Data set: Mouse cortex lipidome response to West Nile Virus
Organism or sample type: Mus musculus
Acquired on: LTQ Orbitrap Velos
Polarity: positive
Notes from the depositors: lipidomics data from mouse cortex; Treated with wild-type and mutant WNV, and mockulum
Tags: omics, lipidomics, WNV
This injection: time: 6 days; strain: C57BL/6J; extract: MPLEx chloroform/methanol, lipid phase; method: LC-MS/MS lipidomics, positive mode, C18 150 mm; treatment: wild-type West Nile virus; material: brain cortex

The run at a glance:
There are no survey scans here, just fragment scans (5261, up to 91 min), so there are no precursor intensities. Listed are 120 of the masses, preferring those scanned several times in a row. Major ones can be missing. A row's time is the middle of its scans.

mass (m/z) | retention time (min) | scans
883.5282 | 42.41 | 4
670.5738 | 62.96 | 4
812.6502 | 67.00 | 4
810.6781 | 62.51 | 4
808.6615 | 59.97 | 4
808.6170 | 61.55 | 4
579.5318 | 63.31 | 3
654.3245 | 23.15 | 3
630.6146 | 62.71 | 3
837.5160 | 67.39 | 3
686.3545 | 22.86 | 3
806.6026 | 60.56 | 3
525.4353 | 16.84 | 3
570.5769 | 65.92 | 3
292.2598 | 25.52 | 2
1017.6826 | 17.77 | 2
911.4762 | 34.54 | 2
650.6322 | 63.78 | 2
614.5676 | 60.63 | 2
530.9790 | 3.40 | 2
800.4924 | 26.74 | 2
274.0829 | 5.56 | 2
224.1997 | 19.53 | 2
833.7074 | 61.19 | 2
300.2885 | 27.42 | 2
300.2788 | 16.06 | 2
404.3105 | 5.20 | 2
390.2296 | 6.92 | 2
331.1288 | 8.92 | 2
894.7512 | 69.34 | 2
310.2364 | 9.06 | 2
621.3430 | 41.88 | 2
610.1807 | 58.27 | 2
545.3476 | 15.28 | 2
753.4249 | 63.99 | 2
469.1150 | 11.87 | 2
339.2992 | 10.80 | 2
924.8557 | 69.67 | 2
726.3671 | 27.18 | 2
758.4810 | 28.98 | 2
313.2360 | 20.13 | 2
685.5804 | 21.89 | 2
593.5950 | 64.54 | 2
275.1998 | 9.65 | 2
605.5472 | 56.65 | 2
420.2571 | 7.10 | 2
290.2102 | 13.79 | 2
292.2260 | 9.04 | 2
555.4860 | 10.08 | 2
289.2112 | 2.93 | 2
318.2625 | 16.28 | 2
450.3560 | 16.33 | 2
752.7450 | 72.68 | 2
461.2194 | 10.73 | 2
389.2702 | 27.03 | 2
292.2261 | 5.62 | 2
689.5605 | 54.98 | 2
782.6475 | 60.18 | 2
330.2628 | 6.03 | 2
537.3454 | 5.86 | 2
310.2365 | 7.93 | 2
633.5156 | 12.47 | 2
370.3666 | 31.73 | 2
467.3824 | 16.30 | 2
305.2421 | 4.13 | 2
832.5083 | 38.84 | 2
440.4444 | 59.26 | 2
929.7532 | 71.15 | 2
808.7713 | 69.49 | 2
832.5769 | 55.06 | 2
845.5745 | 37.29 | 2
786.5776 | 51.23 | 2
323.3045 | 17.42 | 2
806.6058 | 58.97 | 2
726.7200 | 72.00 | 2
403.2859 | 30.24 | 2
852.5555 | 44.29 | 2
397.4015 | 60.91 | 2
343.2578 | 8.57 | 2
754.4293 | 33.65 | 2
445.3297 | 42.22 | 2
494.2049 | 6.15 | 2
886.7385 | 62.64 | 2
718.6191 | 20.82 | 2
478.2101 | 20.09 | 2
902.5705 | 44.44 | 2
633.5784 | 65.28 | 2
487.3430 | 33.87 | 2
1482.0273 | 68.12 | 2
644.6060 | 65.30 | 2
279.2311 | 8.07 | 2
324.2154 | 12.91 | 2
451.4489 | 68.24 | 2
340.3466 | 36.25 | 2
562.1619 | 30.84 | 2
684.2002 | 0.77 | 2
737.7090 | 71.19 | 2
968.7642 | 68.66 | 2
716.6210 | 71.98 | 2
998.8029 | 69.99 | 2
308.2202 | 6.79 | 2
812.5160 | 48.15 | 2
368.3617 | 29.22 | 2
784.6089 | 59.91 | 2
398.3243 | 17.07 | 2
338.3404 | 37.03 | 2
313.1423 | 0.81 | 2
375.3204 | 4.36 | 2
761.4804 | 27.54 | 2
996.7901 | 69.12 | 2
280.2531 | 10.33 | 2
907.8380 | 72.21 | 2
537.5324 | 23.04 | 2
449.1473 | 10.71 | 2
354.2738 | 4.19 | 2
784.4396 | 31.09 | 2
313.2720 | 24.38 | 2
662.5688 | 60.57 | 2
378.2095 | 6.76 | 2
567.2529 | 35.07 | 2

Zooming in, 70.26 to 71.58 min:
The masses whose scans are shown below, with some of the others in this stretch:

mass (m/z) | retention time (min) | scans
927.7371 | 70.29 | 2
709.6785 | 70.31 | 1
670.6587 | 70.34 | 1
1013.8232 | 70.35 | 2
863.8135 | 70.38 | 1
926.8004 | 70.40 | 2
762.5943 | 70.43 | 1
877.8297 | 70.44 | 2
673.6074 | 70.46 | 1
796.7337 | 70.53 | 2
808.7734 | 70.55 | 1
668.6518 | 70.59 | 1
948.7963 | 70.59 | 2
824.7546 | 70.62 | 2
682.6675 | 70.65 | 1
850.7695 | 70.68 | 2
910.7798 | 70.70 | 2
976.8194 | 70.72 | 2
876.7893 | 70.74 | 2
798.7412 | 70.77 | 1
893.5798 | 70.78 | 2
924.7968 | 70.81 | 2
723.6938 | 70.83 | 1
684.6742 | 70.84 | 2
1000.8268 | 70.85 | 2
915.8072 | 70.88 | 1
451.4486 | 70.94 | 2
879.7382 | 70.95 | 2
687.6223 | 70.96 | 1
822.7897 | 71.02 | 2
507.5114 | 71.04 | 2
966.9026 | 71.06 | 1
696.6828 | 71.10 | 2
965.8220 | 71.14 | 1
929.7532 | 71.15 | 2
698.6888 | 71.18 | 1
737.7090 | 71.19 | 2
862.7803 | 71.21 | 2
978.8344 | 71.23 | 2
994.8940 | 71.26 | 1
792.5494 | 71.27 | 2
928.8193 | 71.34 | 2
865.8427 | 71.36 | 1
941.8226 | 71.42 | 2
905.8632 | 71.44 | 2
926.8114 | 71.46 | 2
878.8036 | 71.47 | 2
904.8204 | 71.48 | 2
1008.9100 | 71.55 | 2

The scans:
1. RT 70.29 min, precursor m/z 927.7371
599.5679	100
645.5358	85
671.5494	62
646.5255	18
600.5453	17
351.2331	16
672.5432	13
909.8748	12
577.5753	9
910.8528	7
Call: Ion formula C59H100NaO6+; adduct and structure open. A better scan would help confirm this.

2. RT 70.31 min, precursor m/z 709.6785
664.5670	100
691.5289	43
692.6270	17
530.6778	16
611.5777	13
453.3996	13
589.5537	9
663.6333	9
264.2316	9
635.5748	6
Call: Best ion formula, uncertain: C44H89N2O4+. Another ion of the same compound would help confirm this. Some main peaks are unassigned, so the spectrum may be mixed.

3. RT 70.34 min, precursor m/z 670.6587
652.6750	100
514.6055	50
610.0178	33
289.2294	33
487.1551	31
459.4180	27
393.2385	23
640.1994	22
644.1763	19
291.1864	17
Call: Best ion formula, uncertain: C42H86NO4+. The selected precursor is its M+2 isotope peak.

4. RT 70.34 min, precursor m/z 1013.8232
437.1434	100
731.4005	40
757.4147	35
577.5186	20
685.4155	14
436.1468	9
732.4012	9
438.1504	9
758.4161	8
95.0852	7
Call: Best ion formula, uncertain: C65H109N2O6+. Another ion of the same compound would help confirm this.

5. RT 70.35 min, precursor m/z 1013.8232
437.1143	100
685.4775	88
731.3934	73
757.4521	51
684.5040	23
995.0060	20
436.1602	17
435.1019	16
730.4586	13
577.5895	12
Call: Best ion formula, uncertain: C65H109N2O6+. Another ion of the same compound would help confirm this.

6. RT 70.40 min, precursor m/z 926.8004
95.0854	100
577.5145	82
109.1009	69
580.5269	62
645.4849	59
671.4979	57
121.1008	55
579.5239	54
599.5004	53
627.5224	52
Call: Best ion formula, uncertain: C59H106NO6+. The selected precursor is its M+2 isotope peak. Estimated probability 0.55.

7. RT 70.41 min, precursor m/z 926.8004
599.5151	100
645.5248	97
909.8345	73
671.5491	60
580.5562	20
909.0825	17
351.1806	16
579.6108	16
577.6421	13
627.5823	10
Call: Best ion formula, uncertain: C59H106NO6+. The selected precursor is its M+2 isotope peak.

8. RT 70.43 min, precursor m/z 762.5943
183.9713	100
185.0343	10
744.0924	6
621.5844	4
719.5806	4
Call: Best ion formula, uncertain: C42H85NO8P+. A better scan would help confirm this. Some main peaks are unassigned, so the spectrum may be mixed.

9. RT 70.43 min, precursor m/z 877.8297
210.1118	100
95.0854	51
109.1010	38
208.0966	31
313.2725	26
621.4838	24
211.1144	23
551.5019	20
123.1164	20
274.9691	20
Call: Best ion formula, uncertain: C55H109N2O5+. Another ion of the same compound would help confirm this. Estimated probability 0.63.
Peaks:
- m/z 551.5019 C35H67O4+
- m/z 313.2725 C19H37O3+
- m/z 210.1118 C11H16NO3+
- m/z 208.0966 C11H14NO3+
- m/z 123.1164 C9H15+
- m/z 109.1010 C8H13+
- m/z 95.0854 C7H11+

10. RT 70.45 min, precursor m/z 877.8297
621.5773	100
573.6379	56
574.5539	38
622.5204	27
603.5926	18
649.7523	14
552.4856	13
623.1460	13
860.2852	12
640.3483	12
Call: Best ion formula, uncertain: C55H109N2O5+. Another ion of the same compound would help confirm this. Estimated probability 0.66.
Peaks:
- m/z 621.5773 C40H77O4+
- m/z 574.5539 C38H72NO2+

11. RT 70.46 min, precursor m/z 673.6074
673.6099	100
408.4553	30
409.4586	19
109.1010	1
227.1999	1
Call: Best ion formula, uncertain: C42H82NaO4+. Another ion of the same compound would help confirm this.

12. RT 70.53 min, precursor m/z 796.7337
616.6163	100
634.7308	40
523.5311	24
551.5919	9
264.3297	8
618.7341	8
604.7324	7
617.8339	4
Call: Best ion formula, uncertain: C49H98NO6+. Estimated probability 0.80.

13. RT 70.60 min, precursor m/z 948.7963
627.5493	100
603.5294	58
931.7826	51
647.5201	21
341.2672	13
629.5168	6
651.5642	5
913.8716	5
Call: Best ion formula, uncertain: C61H106NO6+.
Peaks:
- m/z 647.5201 C40H71O6+
- m/z 627.5493 C45H71O+
- m/z 341.2672 C20H37O4+

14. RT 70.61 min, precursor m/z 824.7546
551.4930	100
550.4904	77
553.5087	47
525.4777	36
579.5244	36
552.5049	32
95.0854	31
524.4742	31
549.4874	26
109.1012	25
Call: Low-mass fragments fit 109.1012 C8H13+, 95.0854 C7H11+.

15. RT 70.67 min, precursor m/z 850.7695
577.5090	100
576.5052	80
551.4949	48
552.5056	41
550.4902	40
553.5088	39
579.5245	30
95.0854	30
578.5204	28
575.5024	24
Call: Best ion formula, uncertain: C53H102NO6+. The selected precursor is its M+2 isotope peak.

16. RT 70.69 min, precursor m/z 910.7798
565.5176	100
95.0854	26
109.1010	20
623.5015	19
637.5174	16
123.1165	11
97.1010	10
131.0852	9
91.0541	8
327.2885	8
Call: [M+NH4]+ of TG 55:6, C58H100O6 (rule-based lipid annotation).
Peaks:
- m/z 637.5174 C42H69O4+
- m/z 623.5015 C41H67O4+
- m/z 565.5176 C36H69O4+
- m/z 327.2885 C20H39O3+
- m/z 131.0852 C10H11+
- m/z 123.1165 C9H15+
- m/z 109.1010 C8H13+
- m/z 97.1010 C7H13+
- m/z 95.0854 C7H11+
- m/z 91.0541 C7H7+

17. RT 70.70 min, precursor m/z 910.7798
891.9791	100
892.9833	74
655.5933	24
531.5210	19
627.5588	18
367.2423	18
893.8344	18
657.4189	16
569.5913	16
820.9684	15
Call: Best ion formula, uncertain: C58H104NO6+.

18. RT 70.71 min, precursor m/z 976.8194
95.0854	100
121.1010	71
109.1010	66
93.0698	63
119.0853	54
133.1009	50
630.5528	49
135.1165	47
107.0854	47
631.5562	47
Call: Low-mass fragments fit 135.1165 C10H15+, 133.1009 C10H13+, 121.1010 C9H13+, 119.0853 C9H11+, 109.1010 C8H13+, 107.0854 C8H11+, 95.0854 C7H11+, 93.0698 C7H9+.

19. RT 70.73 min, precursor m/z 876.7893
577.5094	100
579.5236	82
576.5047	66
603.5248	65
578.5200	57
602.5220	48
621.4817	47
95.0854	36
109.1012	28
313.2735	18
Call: Low-mass fragments fit 109.1012 C8H13+, 95.0854 C7H11+.

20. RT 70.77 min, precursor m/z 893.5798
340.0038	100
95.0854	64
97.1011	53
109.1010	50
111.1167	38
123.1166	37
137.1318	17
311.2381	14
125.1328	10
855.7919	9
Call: Low-mass fragments fit 137.1318 C10H17+, 125.1328 C9H17+, 123.1166 C9H15+, 111.1167 C8H15+, 109.1010 C8H13+, 97.1011 C7H13+, 95.0854 C7H11+.

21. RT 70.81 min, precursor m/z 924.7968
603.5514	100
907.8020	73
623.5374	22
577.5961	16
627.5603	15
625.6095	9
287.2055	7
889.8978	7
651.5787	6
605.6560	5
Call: Best ion formula, uncertain: C59H106NO6+.
Peaks:
- m/z 627.5603 C41H73NO3+•
- m/z 625.6095 C40H81O4+
- m/z 623.5374 C42H71O3+
- m/z 605.6560 C42H85O+
- m/z 603.5514 C43H71O+

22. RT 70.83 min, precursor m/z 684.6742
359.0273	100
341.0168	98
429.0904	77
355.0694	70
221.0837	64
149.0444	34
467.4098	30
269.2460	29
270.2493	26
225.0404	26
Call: Likely siloxane background ion. Estimated probability 0.95.

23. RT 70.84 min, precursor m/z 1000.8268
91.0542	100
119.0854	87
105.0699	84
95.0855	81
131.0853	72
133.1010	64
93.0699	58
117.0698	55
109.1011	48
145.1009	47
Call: Likely formula C65H106O6 ([M+NH4]+, ion C65H110NO6+). Estimated probability 0.95. Class: Glycerolipids.
Peaks:
- m/z 145.1009 C11H13+
- m/z 133.1010 C10H13+
- m/z 131.0853 C10H11+
- m/z 119.0854 C9H11+
- m/z 117.0698 C9H9+
- m/z 109.1011 C8H13+
- m/z 105.0699 C8H9+
- m/z 95.0855 C7H11+
- m/z 93.0699 C7H9+
- m/z 91.0542 C7H7+

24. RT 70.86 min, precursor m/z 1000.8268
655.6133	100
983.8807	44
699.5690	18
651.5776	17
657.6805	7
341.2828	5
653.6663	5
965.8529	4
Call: Best ion formula, uncertain: C65H110NO6+. Estimated probability 0.76.
Peaks:
- m/z 699.5690 C48H75O3+
- m/z 655.6133 C48H79+
- m/z 341.2828 C24H37O+

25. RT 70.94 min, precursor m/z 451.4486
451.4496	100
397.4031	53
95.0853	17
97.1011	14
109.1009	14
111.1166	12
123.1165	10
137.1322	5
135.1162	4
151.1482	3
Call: Formula candidates: C30H59O2+ 0.88. Under C30H59O2+: fragment formulas: 397.4031 C26H53O2+, 151.1482 C11H19+, 137.1322 C10H17+, 135.1162 C10H15+, 123.1165 C9H15+, 111.1166 C8H15+, 109.1009 C8H13+, 97.1011 C7H13+, 95.0853 C7H11+.

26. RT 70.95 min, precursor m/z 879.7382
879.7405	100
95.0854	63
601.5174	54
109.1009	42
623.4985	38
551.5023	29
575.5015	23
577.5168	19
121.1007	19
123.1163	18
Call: Best ion formula, uncertain: C57H99O6+.
Peaks:
- m/z 879.7405 C57H99O6+ precursor
- m/z 601.5174 C39H69O4+
- m/z 577.5168 C37H69O4+
- m/z 575.5015 C37H67O4+
- m/z 551.5023 C35H67O4+
- m/z 123.1163 C9H15+
- m/z 121.1007 C9H13+
- m/z 109.1009 C8H13+
- m/z 95.0854 C7H11+

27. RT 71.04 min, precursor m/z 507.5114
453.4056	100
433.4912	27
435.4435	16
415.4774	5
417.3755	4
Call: Best ion formula, uncertain: C34H67O2+. A better scan would help confirm this. Some main peaks are unassigned, so the spectrum may be mixed.

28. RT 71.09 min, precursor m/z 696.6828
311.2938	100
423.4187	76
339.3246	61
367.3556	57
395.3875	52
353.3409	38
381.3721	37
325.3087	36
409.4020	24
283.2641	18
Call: Likely formula C44H86O4 ([M+NH4]+, ion C44H90NO4+). Estimated probability 0.93.
Peaks:
- m/z 423.4187 C28H55O2+
- m/z 409.4020 C27H53O2+
- m/z 395.3875 C26H51O2+
- m/z 381.3721 C25H49O2+
- m/z 367.3556 C24H47O2+
- m/z 353.3409 C23H45O2+
- m/z 339.3246 C22H43O2+
- m/z 325.3087 C21H41O2+
- m/z 311.2938 C20H39O2+
- m/z 283.2641 C18H35O2+

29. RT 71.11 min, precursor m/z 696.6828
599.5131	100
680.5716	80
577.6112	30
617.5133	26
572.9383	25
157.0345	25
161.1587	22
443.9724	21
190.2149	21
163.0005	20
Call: Best ion formula, uncertain: C44H90NO4+. A better scan would help confirm this.

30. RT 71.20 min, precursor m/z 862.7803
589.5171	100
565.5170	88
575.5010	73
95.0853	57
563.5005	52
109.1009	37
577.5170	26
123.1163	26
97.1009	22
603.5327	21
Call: Lipid: TG 51:2 (C54H100O6, [M+NH4]+). Sum composition; the individual chains are not resolved.
Peaks:
- m/z 603.5327 C39H71O4+
- m/z 589.5171 C38H69O4+
- m/z 577.5170 C37H69O4+
- m/z 575.5010 C37H67O4+
- m/z 565.5170 C36H69O4+
- m/z 563.5005 C36H67O4+
- m/z 123.1163 C9H15+
- m/z 109.1009 C8H13+
- m/z 97.1009 C7H13+
- m/z 95.0853 C7H11+

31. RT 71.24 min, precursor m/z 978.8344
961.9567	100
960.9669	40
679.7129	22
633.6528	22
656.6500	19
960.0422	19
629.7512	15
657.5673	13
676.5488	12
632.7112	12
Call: Best ion formula, uncertain: C63H110NO6+. The selected precursor is its M+2 isotope peak.

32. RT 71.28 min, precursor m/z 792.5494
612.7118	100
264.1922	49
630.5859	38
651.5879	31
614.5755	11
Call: Ion formula C45H79NO8P+; adduct and structure open. A better scan would help confirm this.

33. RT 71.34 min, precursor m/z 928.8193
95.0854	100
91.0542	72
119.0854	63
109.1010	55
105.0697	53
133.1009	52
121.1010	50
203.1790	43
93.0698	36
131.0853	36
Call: Best ion formula, uncertain: C59H108NO6+.

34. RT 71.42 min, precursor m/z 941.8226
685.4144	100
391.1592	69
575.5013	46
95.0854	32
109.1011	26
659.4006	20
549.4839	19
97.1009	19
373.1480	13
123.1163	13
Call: Best ion formula, uncertain: C59H109N2O6+. Another ion of the same compound would help confirm this.

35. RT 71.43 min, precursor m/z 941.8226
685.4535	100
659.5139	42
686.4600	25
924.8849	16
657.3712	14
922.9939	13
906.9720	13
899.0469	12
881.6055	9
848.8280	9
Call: Best ion formula, uncertain: C59H109N2O6+. Another ion of the same compound would help confirm this.

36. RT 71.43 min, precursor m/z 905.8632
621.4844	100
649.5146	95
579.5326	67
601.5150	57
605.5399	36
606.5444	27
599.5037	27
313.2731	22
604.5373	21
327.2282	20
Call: Best ion formula, uncertain: C57H113N2O5+. Another ion of the same compound would help confirm this.

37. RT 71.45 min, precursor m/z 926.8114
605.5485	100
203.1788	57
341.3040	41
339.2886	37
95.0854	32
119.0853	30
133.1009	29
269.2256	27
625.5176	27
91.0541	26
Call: Lipid: TG 56:5 (C59H104O6, [M+NH4]+).
Peaks:
- m/z 625.5176 C41H69O4+
- m/z 605.5485 C39H73O4+
- m/z 341.3040 C21H41O3+
- m/z 339.2886 C21H39O3+
- m/z 269.2256 C20H29+
- m/z 203.1788 C15H23+
- m/z 133.1009 C10H13+
- m/z 119.0853 C9H11+
- m/z 95.0854 C7H11+
- m/z 91.0541 C7H7+

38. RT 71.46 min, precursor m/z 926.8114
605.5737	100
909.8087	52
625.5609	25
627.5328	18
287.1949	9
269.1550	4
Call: Best ion formula, uncertain: C59H108NO6+. Estimated probability 0.80.
Peaks:
- m/z 909.8087 C59H107NO5+•
- m/z 627.5328 C41H71O4+

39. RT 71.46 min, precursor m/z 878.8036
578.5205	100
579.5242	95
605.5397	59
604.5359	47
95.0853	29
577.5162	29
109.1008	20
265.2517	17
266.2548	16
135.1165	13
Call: Low-mass fragments fit 135.1165 C10H15+, 109.1008 C8H13+, 95.0853 C7H11+.

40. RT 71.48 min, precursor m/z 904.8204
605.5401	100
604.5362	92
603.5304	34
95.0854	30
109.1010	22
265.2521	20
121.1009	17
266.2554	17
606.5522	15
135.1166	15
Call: Ion formula C57H108NO6+; adduct and structure open. The selected precursor is its M+2 isotope peak.

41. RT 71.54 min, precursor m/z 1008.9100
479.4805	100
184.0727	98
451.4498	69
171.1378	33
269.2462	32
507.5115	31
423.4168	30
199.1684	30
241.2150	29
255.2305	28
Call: Low-mass fragments fit 171.1378 C10H19O2+.

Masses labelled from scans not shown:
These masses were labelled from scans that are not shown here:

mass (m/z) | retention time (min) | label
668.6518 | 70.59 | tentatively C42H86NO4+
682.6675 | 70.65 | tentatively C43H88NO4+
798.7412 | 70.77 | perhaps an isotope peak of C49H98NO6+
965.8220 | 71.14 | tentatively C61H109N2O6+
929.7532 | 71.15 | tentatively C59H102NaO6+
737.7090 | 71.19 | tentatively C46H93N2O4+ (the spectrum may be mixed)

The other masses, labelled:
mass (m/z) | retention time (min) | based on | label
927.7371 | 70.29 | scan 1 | probably C59H100NaO6+
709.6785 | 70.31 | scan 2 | tentatively C44H89N2O4+ (the spectrum may be mixed)
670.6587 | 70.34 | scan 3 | perhaps an isotope peak of C42H86NO4+
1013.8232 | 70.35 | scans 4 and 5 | tentatively C65H109N2O6+
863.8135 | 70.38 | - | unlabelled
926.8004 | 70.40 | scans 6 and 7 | perhaps an isotope peak of C59H106NO6+
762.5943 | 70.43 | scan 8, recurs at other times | tentatively C42H85NO8P+ (the spectrum may be mixed) (perhaps background, or a peak's tail)
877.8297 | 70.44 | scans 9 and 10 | tentatively C55H109N2O5+
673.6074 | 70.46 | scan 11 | tentatively C42H82NaO4+
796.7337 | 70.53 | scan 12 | tentatively C49H98NO6+
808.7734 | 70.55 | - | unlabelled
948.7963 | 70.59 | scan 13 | tentatively C61H106NO6+
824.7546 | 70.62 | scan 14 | unlabelled
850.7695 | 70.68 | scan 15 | perhaps an isotope peak of C53H102NO6+
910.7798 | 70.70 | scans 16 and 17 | TG 55:6, C58H100O6 [M+NH4]+
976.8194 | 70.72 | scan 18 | unlabelled
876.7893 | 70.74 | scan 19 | unlabelled
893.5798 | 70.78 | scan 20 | unlabelled
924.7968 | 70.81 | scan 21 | tentatively C59H106NO6+
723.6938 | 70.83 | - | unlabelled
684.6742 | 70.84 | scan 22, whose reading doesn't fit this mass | unlabelled
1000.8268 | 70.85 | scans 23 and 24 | probably C65H106O6 [M+NH4]+
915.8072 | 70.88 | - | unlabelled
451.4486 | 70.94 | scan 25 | unlabelled
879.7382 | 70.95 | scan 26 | tentatively C57H99O6+
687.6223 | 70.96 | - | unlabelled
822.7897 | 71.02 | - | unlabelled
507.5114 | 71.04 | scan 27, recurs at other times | tentatively C34H67O2+ (the spectrum may be mixed) (perhaps background, or a peak's tail)
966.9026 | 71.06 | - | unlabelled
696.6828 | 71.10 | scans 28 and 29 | probably C44H86O4 [M+NH4]+
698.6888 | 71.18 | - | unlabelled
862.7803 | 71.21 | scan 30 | TG 51:2, C54H100O6 [M+NH4]+
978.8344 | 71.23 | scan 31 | perhaps an isotope peak of C63H110NO6+
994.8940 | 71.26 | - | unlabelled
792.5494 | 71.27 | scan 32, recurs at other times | probably C45H79NO8P+ (perhaps background, or a peak's tail)
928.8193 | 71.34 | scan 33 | perhaps an isotope peak of C59H108NO6+
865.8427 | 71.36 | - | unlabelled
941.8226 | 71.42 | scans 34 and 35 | tentatively C59H109N2O6+
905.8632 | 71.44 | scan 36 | tentatively C57H113N2O5+
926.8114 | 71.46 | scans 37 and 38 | TG 56:5, C59H104O6 [M+NH4]+
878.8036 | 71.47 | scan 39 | unlabelled
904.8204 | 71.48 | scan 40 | perhaps an isotope peak of C57H108NO6+
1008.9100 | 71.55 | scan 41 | unlabelled